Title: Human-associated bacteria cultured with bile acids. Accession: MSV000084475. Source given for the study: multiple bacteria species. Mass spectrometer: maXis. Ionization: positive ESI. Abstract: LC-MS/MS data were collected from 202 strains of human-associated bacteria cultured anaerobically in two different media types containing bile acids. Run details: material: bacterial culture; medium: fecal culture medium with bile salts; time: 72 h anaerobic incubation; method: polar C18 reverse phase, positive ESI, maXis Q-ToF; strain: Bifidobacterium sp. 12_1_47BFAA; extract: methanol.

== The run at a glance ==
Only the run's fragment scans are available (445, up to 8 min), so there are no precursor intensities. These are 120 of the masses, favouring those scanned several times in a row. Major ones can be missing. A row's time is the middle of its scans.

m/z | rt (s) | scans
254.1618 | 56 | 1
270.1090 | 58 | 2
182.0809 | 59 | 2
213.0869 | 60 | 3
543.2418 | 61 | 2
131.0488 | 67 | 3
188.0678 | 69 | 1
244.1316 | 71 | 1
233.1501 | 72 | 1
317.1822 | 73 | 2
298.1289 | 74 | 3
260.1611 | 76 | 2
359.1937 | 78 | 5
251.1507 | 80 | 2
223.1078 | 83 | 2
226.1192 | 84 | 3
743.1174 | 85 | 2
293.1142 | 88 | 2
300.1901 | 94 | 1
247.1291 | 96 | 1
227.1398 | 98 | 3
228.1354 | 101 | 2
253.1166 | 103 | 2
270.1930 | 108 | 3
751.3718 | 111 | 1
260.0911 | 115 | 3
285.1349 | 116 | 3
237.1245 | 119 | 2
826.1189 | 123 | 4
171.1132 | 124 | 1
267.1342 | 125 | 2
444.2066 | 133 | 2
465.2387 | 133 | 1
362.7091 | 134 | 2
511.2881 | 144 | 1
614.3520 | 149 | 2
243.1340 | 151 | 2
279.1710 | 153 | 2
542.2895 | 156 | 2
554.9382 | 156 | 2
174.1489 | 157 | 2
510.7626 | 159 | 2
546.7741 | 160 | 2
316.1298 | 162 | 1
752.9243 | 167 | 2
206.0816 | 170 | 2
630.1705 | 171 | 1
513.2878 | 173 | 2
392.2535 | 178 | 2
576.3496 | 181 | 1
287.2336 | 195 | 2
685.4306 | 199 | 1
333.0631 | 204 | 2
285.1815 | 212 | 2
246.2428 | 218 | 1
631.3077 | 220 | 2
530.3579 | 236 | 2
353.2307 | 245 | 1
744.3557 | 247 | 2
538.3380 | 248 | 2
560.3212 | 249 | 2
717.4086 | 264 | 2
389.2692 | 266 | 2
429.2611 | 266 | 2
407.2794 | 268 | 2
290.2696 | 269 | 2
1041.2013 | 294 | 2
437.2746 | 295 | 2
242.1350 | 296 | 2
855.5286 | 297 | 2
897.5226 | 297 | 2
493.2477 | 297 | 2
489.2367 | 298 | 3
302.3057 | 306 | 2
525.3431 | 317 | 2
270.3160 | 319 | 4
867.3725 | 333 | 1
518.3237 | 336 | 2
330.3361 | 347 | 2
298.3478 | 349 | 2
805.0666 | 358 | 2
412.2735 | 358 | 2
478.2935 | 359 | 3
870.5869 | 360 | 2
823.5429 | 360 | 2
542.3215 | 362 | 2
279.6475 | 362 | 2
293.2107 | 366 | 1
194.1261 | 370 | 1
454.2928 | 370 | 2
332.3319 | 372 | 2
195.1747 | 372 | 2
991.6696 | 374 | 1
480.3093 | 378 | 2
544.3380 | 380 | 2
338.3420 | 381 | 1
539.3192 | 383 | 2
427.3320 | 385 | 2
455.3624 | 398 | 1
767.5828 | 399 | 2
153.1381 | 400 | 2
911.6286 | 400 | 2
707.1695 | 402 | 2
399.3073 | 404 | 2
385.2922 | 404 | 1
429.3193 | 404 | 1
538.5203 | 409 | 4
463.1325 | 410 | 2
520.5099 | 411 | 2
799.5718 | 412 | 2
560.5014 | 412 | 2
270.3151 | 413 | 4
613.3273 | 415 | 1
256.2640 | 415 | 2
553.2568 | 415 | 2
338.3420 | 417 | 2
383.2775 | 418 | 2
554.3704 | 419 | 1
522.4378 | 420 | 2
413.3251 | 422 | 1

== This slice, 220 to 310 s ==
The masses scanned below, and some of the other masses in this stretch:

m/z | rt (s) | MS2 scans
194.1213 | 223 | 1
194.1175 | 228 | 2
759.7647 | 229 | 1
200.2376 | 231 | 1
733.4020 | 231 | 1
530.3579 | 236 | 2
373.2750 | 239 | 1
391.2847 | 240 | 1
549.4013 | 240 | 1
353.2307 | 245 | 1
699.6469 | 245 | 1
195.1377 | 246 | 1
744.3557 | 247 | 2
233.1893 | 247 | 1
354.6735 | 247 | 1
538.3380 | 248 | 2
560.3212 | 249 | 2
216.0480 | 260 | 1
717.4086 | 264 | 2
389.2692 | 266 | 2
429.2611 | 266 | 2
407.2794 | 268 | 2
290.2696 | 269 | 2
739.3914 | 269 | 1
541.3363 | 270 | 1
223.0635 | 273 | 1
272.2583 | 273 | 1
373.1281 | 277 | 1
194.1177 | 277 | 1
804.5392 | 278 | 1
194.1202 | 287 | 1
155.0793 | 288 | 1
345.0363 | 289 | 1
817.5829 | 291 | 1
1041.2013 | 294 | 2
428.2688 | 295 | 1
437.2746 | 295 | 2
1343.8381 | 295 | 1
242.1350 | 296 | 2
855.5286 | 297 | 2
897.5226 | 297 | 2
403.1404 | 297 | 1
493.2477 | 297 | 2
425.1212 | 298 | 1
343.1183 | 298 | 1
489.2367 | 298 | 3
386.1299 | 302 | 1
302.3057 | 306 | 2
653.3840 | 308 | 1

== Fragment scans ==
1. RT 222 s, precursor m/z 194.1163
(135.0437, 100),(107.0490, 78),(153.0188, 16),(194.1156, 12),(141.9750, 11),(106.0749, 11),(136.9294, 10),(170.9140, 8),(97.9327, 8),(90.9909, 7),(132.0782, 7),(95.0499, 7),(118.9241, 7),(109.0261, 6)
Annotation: Precursor loses C3H9N to 135.0437. Composition C11H16NO2+; not identified further. A better scan would help confirm this. Confidence 0.97.

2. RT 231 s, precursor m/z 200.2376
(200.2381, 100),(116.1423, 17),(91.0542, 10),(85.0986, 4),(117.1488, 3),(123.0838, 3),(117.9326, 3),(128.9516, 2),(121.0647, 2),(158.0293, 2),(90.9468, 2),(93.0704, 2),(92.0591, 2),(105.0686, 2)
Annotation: Ion formula probably C13H30N+.

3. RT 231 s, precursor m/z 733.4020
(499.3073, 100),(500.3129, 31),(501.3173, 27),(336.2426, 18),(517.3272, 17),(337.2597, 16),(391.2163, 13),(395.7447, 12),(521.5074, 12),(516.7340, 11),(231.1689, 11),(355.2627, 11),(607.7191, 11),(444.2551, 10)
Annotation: Ion formula probably C36H61O15+. A better scan would help confirm this.

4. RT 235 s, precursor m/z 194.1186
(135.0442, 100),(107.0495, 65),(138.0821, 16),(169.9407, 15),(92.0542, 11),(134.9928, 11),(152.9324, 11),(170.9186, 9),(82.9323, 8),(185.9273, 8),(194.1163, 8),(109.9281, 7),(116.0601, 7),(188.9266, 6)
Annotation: Precursor loses C3H9N to 135.0442. Composition C11H16NO2+; not identified further. A better scan would help confirm this. Confidence 0.97.
Ranked candidates for C11H16NO2 [M]+:
- (4-carboxyphenyl)methyl-trimethylazanium, C[N+](C)(C)Cc1ccc(C(=O)O)cc1 0.24
- not listed 0.76

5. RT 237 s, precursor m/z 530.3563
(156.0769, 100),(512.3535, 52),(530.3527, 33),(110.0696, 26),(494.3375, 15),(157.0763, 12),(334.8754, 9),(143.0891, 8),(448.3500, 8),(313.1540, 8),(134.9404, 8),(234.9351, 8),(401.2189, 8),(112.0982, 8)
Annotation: C30H48N3O5+; most likely C30H47N3O5 as [M+H]+. No structure assigned. A better scan would help confirm this. Confidence 0.72.
Ranked candidates for C30H47N3O5 [M+H]+:
- His-CDCA, CC(CCC(=O)NC(Cc1cnc[nH]1)C(=O)O)C1CCC2C3C(O)CC4CC(O)CCC4(C)C3CCC12C 0.13
- His-DCA, CC(CCC(=O)NC(Cc1cnc[nH]1)C(=O)O)C1CCC2C3CCC4CC(O)CCC4(C)C3CC(O)C12C 0.04
- not listed 0.83

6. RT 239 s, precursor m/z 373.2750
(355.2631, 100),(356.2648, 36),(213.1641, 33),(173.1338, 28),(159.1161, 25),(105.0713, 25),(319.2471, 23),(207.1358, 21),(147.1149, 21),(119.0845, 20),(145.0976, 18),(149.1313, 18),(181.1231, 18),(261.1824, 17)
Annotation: Precursor loses H2O to 355.2631. Peaks explained: 355.2631 C24H35O2+, 213.1641 C16H21+, 159.1161 C12H15+, 119.0845 C9H11+. Composition C24H37O3+; not identified further.

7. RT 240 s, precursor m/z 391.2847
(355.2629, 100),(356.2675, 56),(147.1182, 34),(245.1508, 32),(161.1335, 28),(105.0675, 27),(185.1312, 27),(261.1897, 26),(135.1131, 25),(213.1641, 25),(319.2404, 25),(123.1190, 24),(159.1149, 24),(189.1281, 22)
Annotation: Precursor loses 2 H2O to 355.2629. Assigned ions: 355.2629 C24H35O2+, 319.2404 C24H31+, 213.1641 C16H21+. Composition C24H39O4+; not identified further.

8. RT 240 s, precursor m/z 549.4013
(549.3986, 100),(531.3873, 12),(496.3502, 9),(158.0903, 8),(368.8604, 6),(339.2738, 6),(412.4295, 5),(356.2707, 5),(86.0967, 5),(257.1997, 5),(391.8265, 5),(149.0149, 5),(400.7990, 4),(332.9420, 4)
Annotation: Composition C30H53N4O5+; not identified further. A better scan would help confirm this.

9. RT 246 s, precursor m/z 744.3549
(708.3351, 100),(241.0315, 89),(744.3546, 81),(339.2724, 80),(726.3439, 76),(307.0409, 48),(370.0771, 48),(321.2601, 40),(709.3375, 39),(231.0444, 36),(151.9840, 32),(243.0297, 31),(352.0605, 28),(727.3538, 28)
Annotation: Precursor loses H2O to 726.3439, 2 H2O to 708.3351.

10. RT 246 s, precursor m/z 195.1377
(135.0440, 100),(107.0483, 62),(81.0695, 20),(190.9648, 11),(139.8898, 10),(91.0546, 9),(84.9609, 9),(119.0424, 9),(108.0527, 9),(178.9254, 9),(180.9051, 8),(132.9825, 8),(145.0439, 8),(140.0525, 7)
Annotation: Composition C12H19O2+; not identified further. A better scan would help confirm this. Much of the strong signal is not assigned to this ion.

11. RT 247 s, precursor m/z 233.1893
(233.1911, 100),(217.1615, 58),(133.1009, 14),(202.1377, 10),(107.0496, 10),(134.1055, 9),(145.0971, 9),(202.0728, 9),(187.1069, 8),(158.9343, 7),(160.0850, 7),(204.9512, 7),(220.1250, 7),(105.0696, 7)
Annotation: Composition C16H25O+; not identified further. A better scan would help confirm this.

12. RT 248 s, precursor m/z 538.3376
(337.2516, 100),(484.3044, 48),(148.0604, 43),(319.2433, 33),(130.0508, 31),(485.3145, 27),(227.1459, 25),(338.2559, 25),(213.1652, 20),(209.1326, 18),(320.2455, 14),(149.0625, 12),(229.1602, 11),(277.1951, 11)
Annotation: Precursor loses 3 H2O to 484.3044. Composition C29H48NO8+; not identified further. A better scan would help confirm this.

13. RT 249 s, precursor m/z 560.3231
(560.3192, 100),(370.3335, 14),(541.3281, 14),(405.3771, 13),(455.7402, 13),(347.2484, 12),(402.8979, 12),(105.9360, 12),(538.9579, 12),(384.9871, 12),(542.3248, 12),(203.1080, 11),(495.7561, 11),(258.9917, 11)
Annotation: Ion formula probably C29H47NNaO8+. This ion alone may not settle the call.

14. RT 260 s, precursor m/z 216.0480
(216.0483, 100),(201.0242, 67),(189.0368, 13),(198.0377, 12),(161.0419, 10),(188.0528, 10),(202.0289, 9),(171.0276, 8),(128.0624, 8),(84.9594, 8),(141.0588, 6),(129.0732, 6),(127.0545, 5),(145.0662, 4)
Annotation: Precursor loses H2O to 198.0377, HCN to 189.0368, CO to 188.0528, CH3NO to 171.0276. C12H10NOS+; most likely C12H9NOS as [M+H]+. No structure assigned. A better scan would help confirm this. Confidence 0.75.

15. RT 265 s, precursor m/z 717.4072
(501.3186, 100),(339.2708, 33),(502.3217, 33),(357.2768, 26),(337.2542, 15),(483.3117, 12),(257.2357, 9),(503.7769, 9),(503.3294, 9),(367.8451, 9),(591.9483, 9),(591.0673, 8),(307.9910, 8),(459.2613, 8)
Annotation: Ion formula probably C36H61O14+.

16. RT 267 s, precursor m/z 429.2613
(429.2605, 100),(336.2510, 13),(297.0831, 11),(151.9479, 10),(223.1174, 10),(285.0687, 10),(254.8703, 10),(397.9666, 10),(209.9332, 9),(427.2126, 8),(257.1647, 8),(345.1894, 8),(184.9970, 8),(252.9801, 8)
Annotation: Composition C24H38NaO5+; not identified further. A better scan would help confirm this.

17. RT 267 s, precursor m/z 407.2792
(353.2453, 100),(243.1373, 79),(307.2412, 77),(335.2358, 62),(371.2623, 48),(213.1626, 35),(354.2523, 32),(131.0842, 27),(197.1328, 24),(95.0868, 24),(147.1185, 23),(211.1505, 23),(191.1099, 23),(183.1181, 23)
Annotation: Composition C24H39O5+; not identified further. A better scan would help confirm this.

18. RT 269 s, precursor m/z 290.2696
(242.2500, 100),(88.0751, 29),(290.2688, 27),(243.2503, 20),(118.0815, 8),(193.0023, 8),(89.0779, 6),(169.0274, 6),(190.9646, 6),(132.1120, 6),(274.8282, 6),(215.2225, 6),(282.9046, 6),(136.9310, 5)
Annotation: Ion formula probably C16H36NO3+.

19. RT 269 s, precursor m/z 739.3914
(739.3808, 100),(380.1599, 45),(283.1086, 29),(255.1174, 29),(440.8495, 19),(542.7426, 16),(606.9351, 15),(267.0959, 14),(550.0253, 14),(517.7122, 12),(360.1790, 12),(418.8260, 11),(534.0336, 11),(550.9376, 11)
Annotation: Ion formula probably C36H60NaO14+. This ion alone may not settle the call.

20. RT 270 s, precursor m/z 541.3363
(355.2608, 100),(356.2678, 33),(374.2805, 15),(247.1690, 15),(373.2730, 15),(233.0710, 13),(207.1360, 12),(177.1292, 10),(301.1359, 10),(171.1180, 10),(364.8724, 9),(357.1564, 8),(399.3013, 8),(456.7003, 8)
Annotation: Assigned ions: 373.2730 C24H37O3+, 247.1690 C16H23O2+. Composition C29H49O9+; not identified further. Much of the strong signal is not assigned to this ion.

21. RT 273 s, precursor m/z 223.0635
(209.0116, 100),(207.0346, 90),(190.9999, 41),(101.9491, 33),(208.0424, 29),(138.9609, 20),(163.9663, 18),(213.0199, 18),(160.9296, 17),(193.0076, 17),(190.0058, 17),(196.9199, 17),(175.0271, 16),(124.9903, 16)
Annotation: Ion formula probably C9H19S3+. A better scan would help confirm this. Much of the strong signal is not assigned to this ion.

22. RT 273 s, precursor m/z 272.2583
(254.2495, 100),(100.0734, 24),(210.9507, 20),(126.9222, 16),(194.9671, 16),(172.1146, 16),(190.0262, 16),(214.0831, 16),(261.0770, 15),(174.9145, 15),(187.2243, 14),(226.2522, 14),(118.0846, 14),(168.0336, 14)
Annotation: Precursor loses CH2O2 to 226.2522. Ion formula probably C16H34NO2+. Much of the strong signal is not assigned to this ion.

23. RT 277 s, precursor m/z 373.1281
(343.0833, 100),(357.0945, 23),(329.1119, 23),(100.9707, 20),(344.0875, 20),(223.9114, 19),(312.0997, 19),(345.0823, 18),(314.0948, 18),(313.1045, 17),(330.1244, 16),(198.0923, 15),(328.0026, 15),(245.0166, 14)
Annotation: Ion formula probably C20H21O7+. Much of the strong signal is not assigned to this ion.

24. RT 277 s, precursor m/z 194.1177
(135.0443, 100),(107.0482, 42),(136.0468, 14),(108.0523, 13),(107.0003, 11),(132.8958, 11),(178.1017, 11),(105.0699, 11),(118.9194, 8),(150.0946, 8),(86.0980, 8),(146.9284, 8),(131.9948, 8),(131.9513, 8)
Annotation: Precursor loses C3H9N to 135.0443. Composition C11H16NO2+; not identified further. A better scan would help confirm this. Confidence 0.98.
Ranked candidates for C11H16NO2 [M]+:
- (4-carboxyphenyl)methyl-trimethylazanium, C[N+](C)(C)Cc1ccc(C(=O)O)cc1 0.24
- not listed 0.76

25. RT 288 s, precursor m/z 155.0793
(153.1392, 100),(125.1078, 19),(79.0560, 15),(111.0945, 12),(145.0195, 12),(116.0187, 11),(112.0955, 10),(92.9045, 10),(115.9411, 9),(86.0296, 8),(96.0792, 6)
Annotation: Not annotated.

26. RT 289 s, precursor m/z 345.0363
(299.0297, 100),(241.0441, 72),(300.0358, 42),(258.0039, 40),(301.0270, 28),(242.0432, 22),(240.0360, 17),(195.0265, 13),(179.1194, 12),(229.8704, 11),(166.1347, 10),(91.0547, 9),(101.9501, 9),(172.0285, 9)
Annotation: Precursor loses CH2O2 to 299.0297. Ion formula probably C16H13N2O3S2+. Confidence 0.55.

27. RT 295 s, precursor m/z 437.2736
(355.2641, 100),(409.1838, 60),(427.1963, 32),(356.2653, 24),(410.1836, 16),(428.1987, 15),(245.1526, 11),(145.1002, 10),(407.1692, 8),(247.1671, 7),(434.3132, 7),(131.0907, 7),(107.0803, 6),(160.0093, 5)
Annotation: Ion formula probably C25H41O4S+. A better scan would help confirm this. Much of the strong signal is not assigned to this ion.

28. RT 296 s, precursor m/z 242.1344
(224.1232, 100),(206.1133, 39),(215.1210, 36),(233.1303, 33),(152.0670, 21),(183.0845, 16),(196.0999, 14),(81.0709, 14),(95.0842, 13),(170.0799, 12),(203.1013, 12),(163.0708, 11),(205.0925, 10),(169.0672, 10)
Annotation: Precursor loses H2O to 224.1232, 2 H2O to 206.1133.

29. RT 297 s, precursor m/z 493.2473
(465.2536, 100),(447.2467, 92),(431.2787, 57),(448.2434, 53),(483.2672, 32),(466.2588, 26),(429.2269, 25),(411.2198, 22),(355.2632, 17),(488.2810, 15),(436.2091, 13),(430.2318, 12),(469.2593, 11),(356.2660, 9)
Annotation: Precursor loses CO to 465.2536. Ion formula probably C27H33N4O5+. A better scan would help confirm this.

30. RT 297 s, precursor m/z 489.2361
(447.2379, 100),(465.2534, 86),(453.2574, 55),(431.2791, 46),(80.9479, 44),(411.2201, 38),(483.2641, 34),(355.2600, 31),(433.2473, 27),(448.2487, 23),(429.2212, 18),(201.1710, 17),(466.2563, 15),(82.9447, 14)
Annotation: Precursor loses HCl to 453.2574.

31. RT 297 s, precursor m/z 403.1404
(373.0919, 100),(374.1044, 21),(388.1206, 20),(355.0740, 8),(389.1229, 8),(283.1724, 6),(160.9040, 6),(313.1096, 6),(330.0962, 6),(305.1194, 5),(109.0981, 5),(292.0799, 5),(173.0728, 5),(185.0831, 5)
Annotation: C21H23O8+; most likely C21H22O8 as [M+H]+. No structure assigned. Confidence 0.84.
Ranked candidates for C21H22O8 [M+H]+:
- Hexamethylquercetagetin, COc1ccc(-c2oc3cc(OC)c(OC)c(OC)c3c(=O)c2OC)cc1OC 0.22
- COc1ccc(OC)c(-c2cc(=O)c3c(OC)c(OC)c(OC)c(OC)c3o2)c1 0.03
- not listed 0.75

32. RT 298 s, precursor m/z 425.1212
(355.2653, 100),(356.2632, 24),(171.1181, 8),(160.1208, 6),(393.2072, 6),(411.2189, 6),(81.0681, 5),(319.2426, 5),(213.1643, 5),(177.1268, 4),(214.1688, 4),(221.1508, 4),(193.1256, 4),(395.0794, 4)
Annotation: Appears at about the same time as scan 31, and the two masses fit one molecule, C21H22O8, as [M+H]+ there and [M+Na]+ here. So this ion is probably C21H22NaO8+.

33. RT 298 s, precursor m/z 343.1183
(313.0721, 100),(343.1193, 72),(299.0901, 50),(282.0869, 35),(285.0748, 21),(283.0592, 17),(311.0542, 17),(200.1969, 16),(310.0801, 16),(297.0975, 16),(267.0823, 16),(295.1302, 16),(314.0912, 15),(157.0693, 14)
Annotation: C19H19O6+; most likely C19H18O6 as [M+H]+. No structure assigned.

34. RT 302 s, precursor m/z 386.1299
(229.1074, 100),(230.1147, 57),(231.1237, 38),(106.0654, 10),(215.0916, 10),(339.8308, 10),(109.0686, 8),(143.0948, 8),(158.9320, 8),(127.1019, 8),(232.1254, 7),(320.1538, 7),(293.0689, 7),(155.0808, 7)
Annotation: C18H20N5O3S+; most likely C18H19N5O3S as [M+H]+. No structure assigned. A better scan would help confirm this. Confidence 0.74.

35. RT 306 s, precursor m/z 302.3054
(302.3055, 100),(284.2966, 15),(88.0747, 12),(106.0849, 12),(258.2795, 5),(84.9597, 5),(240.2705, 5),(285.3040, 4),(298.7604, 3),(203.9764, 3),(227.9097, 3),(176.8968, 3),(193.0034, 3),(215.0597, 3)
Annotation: Composition C18H40NO2+; not identified further.

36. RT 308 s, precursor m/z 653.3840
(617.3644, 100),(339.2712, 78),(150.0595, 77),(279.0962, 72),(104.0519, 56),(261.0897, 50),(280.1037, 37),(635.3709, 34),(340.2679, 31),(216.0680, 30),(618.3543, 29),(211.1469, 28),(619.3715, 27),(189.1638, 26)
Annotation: Precursor loses H2O to 635.3709, 2 H2O to 617.3644. Ion formula probably C34H57N2O8S+. Confidence 0.58.

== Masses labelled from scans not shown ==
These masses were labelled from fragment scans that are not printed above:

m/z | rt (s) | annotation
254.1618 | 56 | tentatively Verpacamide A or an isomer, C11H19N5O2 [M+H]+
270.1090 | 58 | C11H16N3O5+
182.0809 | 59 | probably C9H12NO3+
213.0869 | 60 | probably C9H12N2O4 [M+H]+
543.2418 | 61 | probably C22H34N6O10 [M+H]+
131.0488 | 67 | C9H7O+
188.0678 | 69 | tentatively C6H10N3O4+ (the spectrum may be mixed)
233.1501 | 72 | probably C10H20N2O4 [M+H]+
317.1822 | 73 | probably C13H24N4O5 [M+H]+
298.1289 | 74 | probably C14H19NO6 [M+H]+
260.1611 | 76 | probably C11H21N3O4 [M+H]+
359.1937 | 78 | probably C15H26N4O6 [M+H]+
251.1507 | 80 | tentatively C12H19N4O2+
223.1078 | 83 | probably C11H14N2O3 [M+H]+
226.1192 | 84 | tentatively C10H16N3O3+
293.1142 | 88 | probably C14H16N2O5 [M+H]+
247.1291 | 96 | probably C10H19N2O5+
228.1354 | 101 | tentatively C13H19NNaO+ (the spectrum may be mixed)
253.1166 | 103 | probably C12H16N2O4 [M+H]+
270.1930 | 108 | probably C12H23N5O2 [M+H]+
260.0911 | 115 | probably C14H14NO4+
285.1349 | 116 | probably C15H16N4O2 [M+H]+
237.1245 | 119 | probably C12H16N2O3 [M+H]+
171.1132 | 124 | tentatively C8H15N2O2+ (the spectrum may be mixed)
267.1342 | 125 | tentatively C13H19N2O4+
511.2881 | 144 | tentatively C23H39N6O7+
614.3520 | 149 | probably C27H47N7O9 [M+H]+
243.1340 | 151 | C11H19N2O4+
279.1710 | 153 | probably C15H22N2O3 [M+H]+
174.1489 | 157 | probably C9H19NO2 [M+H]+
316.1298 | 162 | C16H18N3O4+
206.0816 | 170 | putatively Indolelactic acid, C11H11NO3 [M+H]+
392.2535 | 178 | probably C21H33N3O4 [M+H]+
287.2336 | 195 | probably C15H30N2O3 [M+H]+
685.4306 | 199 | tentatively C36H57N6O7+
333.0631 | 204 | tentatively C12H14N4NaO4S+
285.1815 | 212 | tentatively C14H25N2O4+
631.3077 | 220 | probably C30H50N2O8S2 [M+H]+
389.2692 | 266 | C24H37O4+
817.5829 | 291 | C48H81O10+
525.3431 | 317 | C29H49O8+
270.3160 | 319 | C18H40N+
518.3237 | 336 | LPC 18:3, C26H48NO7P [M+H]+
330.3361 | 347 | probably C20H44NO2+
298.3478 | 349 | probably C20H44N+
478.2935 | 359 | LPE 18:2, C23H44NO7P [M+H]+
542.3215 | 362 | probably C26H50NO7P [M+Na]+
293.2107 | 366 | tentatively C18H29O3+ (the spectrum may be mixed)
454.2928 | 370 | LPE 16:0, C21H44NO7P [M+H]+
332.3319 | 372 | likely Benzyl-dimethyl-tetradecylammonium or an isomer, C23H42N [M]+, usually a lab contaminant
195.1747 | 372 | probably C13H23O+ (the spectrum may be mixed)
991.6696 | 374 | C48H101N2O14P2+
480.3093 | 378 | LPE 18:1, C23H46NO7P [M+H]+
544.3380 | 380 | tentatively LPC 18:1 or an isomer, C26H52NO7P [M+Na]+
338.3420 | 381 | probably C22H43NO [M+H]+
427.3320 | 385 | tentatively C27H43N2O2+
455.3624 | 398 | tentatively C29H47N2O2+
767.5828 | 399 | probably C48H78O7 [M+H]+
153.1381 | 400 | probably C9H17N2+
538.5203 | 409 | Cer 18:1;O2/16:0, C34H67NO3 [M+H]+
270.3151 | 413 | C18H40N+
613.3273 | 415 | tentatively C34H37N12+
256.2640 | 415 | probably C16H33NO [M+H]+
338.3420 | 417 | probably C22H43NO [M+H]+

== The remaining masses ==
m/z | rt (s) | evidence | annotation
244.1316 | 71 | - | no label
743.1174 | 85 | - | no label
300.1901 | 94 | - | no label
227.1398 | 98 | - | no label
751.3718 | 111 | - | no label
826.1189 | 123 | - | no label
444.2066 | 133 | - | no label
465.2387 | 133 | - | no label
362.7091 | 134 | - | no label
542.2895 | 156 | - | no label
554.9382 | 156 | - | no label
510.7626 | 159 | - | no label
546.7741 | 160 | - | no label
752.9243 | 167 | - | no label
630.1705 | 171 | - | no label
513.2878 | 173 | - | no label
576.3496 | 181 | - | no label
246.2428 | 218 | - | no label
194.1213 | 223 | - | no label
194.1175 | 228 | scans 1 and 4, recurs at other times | probably C11H16NO2+ (perhaps background, or a peak's tail)
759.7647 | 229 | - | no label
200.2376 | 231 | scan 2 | tentatively C13H30N+
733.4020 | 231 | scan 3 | tentatively C36H61O15+
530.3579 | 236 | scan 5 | probably C30H47N3O5 [M+H]+
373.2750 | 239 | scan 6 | probably C24H37O3+
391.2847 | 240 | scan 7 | probably C24H39O4+
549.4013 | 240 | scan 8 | probably C30H53N4O5+
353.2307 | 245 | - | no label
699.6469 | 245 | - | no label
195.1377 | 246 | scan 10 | probably C12H19O2+ (the spectrum may be mixed)
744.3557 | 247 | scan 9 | no label
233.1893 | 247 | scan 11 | probably C16H25O+
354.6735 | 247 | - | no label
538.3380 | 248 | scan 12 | probably C29H48NO8+
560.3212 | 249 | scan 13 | tentatively C29H47NNaO8+
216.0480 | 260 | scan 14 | probably C12H9NOS [M+H]+
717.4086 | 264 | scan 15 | tentatively C36H61O14+
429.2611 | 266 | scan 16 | probably C24H38NaO5+
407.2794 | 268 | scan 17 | probably C24H39O5+
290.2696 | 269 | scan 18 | tentatively C16H36NO3+
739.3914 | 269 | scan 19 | tentatively C36H60NaO14+
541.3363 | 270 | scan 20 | probably C29H49O9+ (the spectrum may be mixed)
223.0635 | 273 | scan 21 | tentatively C9H19S3+ (the spectrum may be mixed)
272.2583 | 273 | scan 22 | tentatively C16H34NO2+ (the spectrum may be mixed)
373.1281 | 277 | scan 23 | tentatively C20H21O7+ (the spectrum may be mixed)
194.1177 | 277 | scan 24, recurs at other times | probably C11H16NO2+ (perhaps background, or a peak's tail)
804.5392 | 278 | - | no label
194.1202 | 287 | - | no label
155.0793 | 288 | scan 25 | no label
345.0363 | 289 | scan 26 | tentatively C16H13N2O3S2+
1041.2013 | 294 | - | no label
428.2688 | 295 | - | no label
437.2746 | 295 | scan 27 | tentatively C25H41O4S+ (the spectrum may be mixed)
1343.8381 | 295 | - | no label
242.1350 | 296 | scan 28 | no label
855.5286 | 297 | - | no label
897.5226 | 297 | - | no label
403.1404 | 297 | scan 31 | probably C21H22O8 [M+H]+
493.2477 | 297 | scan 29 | tentatively C27H33N4O5+
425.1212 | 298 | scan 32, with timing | probably [M+Na]+ of the molecule that gives 403.1404 (C21H22O8)
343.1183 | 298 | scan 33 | probably C19H18O6 [M+H]+
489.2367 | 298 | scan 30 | no label
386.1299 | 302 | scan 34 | probably C18H19N5O3S [M+H]+
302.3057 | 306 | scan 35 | probably C18H40NO2+
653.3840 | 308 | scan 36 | tentatively C34H57N2O8S+
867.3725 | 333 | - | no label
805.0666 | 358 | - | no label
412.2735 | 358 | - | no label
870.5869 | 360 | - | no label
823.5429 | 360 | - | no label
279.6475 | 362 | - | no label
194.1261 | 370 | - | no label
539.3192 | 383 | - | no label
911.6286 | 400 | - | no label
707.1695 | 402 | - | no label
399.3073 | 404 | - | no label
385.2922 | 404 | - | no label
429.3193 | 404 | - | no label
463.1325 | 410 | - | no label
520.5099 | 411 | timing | probably [M+H-H2O]+ of the molecule that gives 538.5203 (Cer 18:1;O2/16:0)
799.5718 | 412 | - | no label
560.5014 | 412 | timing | probably [M+Na]+ of the molecule that gives 538.5203 (Cer 18:1;O2/16:0)
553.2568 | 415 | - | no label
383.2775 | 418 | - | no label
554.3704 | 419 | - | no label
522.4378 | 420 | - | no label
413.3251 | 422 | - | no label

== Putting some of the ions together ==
- At 297 s, 2 masses probably come from one molecule, C21H22O8: 403.1404 [M+H]+ and 425.1212 [M+Na]+.
- At 409 s, 3 masses probably come from one molecule, Cer 18:1;O2/16:0 (C34H67NO3): 538.5203 [M+H]+, 560.5014 [M+Na]+ and 520.5099 [M+H-H2O]+.